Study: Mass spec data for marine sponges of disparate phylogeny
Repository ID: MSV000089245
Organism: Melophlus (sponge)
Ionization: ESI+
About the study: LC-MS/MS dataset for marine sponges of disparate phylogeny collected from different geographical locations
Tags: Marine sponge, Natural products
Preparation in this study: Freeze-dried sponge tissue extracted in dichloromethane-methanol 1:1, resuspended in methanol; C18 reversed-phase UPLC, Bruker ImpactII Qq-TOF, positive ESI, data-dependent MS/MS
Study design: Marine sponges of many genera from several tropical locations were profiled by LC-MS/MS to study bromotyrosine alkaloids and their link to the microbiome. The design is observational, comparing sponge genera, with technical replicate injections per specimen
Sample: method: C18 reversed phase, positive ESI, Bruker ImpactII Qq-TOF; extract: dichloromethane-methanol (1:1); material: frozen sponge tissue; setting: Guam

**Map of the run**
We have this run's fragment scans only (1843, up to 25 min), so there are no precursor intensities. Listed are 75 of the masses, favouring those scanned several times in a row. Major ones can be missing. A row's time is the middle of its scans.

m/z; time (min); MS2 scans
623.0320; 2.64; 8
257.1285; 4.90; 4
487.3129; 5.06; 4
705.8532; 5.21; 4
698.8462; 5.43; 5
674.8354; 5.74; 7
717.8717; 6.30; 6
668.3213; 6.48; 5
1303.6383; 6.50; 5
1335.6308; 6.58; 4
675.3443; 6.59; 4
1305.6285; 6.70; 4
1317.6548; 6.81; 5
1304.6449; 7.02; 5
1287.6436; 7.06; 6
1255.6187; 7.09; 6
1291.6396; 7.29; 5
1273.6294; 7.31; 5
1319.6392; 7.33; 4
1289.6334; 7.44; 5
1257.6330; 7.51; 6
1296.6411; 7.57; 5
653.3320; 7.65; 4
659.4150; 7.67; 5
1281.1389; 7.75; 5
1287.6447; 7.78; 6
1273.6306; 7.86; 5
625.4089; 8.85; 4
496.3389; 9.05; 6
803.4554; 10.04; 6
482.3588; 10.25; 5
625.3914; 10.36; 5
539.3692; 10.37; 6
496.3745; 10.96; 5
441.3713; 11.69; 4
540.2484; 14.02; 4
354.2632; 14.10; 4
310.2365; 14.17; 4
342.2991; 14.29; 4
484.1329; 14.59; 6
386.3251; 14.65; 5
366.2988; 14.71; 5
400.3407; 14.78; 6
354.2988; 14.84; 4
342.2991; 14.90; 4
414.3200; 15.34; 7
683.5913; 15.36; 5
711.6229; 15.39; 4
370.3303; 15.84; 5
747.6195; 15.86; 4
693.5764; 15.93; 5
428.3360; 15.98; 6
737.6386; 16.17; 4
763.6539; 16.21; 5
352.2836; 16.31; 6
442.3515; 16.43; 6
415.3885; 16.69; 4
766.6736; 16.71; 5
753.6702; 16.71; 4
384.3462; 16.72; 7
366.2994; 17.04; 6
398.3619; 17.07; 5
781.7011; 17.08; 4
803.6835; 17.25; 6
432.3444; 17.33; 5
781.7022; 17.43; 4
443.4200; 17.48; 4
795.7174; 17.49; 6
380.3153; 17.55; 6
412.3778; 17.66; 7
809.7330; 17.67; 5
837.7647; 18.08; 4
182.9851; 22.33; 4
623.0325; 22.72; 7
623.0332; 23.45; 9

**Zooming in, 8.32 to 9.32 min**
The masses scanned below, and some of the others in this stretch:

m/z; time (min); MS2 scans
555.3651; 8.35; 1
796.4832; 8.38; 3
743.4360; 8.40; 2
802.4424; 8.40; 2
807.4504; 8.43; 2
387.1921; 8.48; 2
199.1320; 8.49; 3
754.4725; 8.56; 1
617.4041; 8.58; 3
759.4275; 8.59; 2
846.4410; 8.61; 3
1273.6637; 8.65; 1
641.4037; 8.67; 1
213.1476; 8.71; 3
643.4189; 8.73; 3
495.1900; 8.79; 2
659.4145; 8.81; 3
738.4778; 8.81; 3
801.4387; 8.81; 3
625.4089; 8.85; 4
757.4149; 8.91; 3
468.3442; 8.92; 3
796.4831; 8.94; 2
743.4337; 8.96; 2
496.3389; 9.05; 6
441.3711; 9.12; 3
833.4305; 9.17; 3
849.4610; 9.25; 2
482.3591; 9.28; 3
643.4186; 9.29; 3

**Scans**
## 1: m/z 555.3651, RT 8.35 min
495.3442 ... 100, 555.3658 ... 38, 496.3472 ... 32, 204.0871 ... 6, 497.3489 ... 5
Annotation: Ion formula probably C32H52NaO6+. A better scan would help confirm this.

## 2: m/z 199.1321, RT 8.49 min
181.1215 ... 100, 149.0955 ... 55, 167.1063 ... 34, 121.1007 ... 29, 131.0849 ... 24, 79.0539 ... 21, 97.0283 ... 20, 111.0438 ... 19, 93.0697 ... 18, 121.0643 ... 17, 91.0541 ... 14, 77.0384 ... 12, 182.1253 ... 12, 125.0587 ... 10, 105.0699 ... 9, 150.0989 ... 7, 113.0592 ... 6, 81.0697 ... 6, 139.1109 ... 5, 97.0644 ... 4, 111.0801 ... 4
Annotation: Peaks explained: 181.1215 C11H17O2+, 167.1063 C10H15O2+, 149.0955 C10H13O+, 131.0849 C10H11+, 121.1007 C9H13+, 79.0539 C6H7+. Ion formula C11H19O3+; adduct and structure open.

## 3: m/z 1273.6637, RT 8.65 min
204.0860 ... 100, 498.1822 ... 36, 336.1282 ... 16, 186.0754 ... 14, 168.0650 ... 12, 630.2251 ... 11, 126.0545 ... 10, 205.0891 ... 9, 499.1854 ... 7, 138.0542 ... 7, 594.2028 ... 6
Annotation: Assigned ions: 336.1282 C13H22NO9+, 204.0860 C8H14NO5+, 186.0754 C8H12NO4+. Ion formula C62H101N2O25+; adduct and structure open.

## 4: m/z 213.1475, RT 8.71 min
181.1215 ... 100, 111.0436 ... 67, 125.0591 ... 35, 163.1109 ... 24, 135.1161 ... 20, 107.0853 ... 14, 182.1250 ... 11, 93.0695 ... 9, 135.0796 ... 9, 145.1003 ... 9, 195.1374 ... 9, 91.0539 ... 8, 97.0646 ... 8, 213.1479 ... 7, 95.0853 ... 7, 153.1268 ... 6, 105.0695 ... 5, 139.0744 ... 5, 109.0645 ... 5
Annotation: Assigned product ions: 181.1215 C11H17O2+, 163.1109 C11H15O+, 135.1161 C10H15+, 125.0591 C7H9O2+, 111.0436 C6H7O2+, 107.0853 C8H11+. Ion formula C12H21O3+; adduct and structure open.

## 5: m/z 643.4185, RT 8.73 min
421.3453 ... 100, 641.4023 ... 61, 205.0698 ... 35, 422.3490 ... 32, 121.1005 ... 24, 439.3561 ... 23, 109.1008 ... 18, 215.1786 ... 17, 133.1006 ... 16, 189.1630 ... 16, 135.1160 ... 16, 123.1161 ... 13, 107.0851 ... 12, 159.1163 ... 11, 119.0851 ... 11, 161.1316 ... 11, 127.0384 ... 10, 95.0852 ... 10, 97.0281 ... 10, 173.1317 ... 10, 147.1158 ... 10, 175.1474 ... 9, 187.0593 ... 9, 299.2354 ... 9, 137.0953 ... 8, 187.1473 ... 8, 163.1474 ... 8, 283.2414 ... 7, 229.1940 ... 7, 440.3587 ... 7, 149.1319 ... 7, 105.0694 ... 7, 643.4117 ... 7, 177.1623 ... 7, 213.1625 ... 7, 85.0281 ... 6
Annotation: Fragment formulas: 439.3561 C30H47O2+, 421.3453 C30H45O+, 205.0698 C8H13O6+, 121.1005 C9H13+. Ion formula C38H59O8+; adduct and structure open.

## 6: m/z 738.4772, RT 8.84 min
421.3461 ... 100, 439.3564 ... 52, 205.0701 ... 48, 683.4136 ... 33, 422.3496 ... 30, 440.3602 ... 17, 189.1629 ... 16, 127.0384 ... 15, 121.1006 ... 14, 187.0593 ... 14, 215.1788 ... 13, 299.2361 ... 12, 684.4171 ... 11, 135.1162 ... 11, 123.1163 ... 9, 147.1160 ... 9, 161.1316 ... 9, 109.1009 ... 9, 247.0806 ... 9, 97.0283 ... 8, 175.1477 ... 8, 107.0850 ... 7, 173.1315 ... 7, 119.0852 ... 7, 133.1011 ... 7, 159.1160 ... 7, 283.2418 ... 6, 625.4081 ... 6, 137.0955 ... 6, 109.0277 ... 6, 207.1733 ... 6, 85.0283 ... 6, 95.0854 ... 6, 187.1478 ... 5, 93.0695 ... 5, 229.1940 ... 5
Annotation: Fragment formulas: 439.3564 C30H47O2+, 421.3461 C30H45O+, 205.0701 C8H13O6+. Likely formula C40H64O11 ([M+NH4]+, ion C40H68NO11+).

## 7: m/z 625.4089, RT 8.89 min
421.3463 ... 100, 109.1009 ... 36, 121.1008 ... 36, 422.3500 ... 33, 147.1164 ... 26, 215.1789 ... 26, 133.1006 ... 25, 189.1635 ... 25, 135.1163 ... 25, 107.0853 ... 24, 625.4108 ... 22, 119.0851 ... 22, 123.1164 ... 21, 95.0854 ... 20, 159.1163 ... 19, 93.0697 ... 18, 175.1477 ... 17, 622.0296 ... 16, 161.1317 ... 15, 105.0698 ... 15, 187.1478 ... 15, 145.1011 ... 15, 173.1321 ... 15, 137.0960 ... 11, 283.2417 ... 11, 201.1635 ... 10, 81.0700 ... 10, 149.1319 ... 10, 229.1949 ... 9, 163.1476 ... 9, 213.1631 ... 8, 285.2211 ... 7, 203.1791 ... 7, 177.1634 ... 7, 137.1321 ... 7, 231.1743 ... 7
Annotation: Assigned product ions: 421.3463 C30H45O+, 215.1789 C16H23+, 147.1164 C11H15+, 133.1006 C10H13+, 121.1008 C9H13+, 109.1009 C8H13+. Ion formula probably C38H57O7+.

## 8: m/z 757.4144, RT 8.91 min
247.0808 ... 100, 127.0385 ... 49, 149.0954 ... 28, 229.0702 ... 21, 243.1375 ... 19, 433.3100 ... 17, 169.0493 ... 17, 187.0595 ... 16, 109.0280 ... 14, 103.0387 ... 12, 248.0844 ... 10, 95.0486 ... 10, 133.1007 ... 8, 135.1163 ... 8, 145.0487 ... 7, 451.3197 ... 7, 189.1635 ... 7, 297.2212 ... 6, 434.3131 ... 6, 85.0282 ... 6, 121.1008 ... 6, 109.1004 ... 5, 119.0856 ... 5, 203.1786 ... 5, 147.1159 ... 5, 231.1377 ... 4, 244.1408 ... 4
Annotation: Assigned product ions: 247.0808 C10H15O7+, 149.0954 C10H13O+, 127.0385 C6H7O3+. Ion formula C42H61O12+; adduct and structure open.

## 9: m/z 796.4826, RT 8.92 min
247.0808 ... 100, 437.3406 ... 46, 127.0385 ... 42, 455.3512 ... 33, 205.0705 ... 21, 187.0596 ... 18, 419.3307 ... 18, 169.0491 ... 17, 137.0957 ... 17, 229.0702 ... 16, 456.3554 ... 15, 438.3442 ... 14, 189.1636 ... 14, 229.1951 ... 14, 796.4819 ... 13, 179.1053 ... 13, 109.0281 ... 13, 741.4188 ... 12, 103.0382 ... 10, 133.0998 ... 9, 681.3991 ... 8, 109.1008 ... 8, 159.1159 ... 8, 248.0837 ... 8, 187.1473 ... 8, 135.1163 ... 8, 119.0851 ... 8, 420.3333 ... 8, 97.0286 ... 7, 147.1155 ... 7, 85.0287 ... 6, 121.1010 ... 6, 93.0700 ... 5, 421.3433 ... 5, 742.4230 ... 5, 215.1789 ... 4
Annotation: Fragment formulas: 455.3512 C30H47O3+, 437.3406 C30H45O2+, 247.0808 C10H15O7+, 127.0385 C6H7O3+. Likely formula C42H66O13 ([M+NH4]+, ion C42H70NO13+). Likely class: Prenol lipids.

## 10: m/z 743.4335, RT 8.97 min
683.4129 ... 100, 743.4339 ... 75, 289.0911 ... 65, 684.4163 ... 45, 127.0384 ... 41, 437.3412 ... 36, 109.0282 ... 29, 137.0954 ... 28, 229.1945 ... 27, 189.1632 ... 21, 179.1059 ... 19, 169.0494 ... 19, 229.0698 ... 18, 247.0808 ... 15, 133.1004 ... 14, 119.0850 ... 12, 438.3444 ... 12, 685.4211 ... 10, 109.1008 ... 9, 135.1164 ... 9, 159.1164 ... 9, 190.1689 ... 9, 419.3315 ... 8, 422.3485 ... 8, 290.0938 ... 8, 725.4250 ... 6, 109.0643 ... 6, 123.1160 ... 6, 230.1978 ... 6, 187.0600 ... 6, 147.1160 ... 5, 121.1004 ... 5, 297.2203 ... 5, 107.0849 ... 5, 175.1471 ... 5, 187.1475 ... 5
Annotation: Assigned product ions: 683.4129 C40H59O9+, 289.0911 C12H17O8+. Ion formula C42H63O11+; adduct and structure open.

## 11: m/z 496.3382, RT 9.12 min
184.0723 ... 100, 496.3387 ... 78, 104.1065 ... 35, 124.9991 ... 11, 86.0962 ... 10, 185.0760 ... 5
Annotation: Level 3: LPC 16:0 | C24H50NO7P | [M+H]+.

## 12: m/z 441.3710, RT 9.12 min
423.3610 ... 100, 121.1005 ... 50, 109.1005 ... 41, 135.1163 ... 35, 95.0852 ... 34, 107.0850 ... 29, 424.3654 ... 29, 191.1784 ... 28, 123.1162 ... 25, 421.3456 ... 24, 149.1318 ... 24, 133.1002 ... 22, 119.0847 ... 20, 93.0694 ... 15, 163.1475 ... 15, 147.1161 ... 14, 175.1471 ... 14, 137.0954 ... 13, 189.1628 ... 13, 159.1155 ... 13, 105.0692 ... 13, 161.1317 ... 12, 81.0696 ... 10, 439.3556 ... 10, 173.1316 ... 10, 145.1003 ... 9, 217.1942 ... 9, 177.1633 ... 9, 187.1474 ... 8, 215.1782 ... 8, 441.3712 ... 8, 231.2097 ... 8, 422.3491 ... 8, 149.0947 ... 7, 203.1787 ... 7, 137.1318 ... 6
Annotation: Fragments: 423.3610 C30H47O+, 135.1163 C10H15+, 121.1005 C9H13+, 109.1005 C8H13+, 107.0850 C8H11+, 95.0852 C7H11+. Likely formula C30H48O2 ([M+H]+, ion C30H49O2+).
Chance of each structure: 0.14 Soyaspongenol C, CC1(C)C=CC2(C)CCC3(C)C(=CCC4C5(C)CCC(O)C(C)(CO)C5CCC43C)C2C1 as [M+H]+ | 0.08 soyasapogenol B, CC1(C)CC(O)C2(C)CCC3(C)C(=CCC4C5(C)CCC(O)C(C)(CO)C5CCC43C)C2C1 as [M+H-H2O]+ | 0.03 CC1C(=O)CCC2C1(C)CCC1C2(C)CCC2(C)C3CC(C)(CO)CCC3(CO)CCC12C as [M+H-H2O]+ | 0.75 none of these

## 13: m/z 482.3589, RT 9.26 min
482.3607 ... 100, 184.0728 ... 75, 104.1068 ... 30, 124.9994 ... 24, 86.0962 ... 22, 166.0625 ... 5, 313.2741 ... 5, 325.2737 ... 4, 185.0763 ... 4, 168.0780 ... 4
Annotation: Assigned product ions: 184.0728 C5H15NO4P+, 166.0625 C5H13NO3P+, 124.9994 C2H6O4P+, 104.1068 C5H14NO+, 86.0962 C5H12N+. Level 3: C24H52NO6P | [M+H]+ | LPC O-16:0 or isomer.

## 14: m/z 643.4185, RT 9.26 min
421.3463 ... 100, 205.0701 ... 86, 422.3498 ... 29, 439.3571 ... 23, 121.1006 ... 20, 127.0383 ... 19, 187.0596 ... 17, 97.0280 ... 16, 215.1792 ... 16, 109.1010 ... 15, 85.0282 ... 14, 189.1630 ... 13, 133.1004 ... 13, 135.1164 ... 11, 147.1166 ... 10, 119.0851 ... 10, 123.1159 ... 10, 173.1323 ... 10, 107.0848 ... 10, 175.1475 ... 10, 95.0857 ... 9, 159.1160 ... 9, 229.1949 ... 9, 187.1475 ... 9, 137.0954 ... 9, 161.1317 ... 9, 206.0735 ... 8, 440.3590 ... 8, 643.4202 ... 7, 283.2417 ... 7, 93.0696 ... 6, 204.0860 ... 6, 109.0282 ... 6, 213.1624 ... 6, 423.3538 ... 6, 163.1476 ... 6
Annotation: Peaks explained: 439.3571 C30H47O2+, 421.3463 C30H45O+, 205.0701 C8H13O6+, 121.1006 C9H13+. Ion formula C38H59O8+; adduct and structure open.

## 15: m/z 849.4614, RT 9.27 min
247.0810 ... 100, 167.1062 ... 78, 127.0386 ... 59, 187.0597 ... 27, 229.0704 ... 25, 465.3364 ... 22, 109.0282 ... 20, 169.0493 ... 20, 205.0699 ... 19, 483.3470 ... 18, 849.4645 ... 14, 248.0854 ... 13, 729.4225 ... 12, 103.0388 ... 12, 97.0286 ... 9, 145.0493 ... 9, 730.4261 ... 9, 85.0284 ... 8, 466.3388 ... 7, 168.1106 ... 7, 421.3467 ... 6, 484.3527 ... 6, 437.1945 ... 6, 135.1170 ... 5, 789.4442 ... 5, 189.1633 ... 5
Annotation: Assigned ions: 247.0810 C10H15O7+, 167.1062 C10H15O2+, 127.0386 C6H7O3+. Likely formula C45H68O15 ([M+H]+, ion C45H69O15+).

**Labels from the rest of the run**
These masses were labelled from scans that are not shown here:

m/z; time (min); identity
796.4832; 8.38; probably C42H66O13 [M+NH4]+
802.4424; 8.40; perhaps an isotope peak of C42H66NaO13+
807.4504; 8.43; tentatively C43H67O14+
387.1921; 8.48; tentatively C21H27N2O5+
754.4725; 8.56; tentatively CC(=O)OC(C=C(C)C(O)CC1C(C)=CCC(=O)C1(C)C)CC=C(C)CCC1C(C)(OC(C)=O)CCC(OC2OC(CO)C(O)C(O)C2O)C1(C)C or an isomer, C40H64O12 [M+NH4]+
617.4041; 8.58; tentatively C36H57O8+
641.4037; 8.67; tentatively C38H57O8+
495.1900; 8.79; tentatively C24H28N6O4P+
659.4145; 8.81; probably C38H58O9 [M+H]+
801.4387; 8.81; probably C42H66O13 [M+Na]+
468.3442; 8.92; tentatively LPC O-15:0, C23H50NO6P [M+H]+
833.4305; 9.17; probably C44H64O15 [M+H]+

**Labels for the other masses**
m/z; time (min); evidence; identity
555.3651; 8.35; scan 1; tentatively C32H52NaO6+
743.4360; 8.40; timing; probably [M+H-2H2O]+ of the molecule that gives 796.4832 (C42H66O13)
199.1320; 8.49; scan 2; C11H19O3+
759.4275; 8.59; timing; probably [M+Na]+ of the molecule that gives 754.4725 (C40H64O12)
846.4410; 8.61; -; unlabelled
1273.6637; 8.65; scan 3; C62H101N2O25+
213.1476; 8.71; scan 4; C12H21O3+
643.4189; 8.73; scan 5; C38H59O8+
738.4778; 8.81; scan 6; probably C40H64O11 [M+NH4]+
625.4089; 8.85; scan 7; tentatively C38H57O7+
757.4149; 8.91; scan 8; C42H61O12+
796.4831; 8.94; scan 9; probably C42H66O13 [M+NH4]+
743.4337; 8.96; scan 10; C42H63O11+
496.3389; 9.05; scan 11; LPC 16:0, C24H50NO7P [M+H]+
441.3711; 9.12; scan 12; probably C30H48O2 [M+H]+
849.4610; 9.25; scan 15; probably C45H68O15 [M+H]+
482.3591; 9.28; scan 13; tentatively LPC O-16:0 or an isomer, C24H52NO6P [M+H]+
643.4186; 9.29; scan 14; C38H59O8+

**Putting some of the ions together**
- At 8.38 min, 2 masses probably come from one molecule, C42H66O13: 796.4832 [M+NH4]+ and 743.4360 [M+H-2H2O]+.
- At 8.56 min, 2 masses probably come from one molecule, tentatively CC(=O)OC(C=C(C)C(O)CC1C(C)=CCC(=O)C1(C)C)CC=C(C)CCC1C(C)(OC(C)=O)CCC(OC2OC(CO)C(O)C(O)C2O)C1(C)C or an isomer (C40H64O12): 754.4725 [M+NH4]+ and 759.4275 [M+Na]+.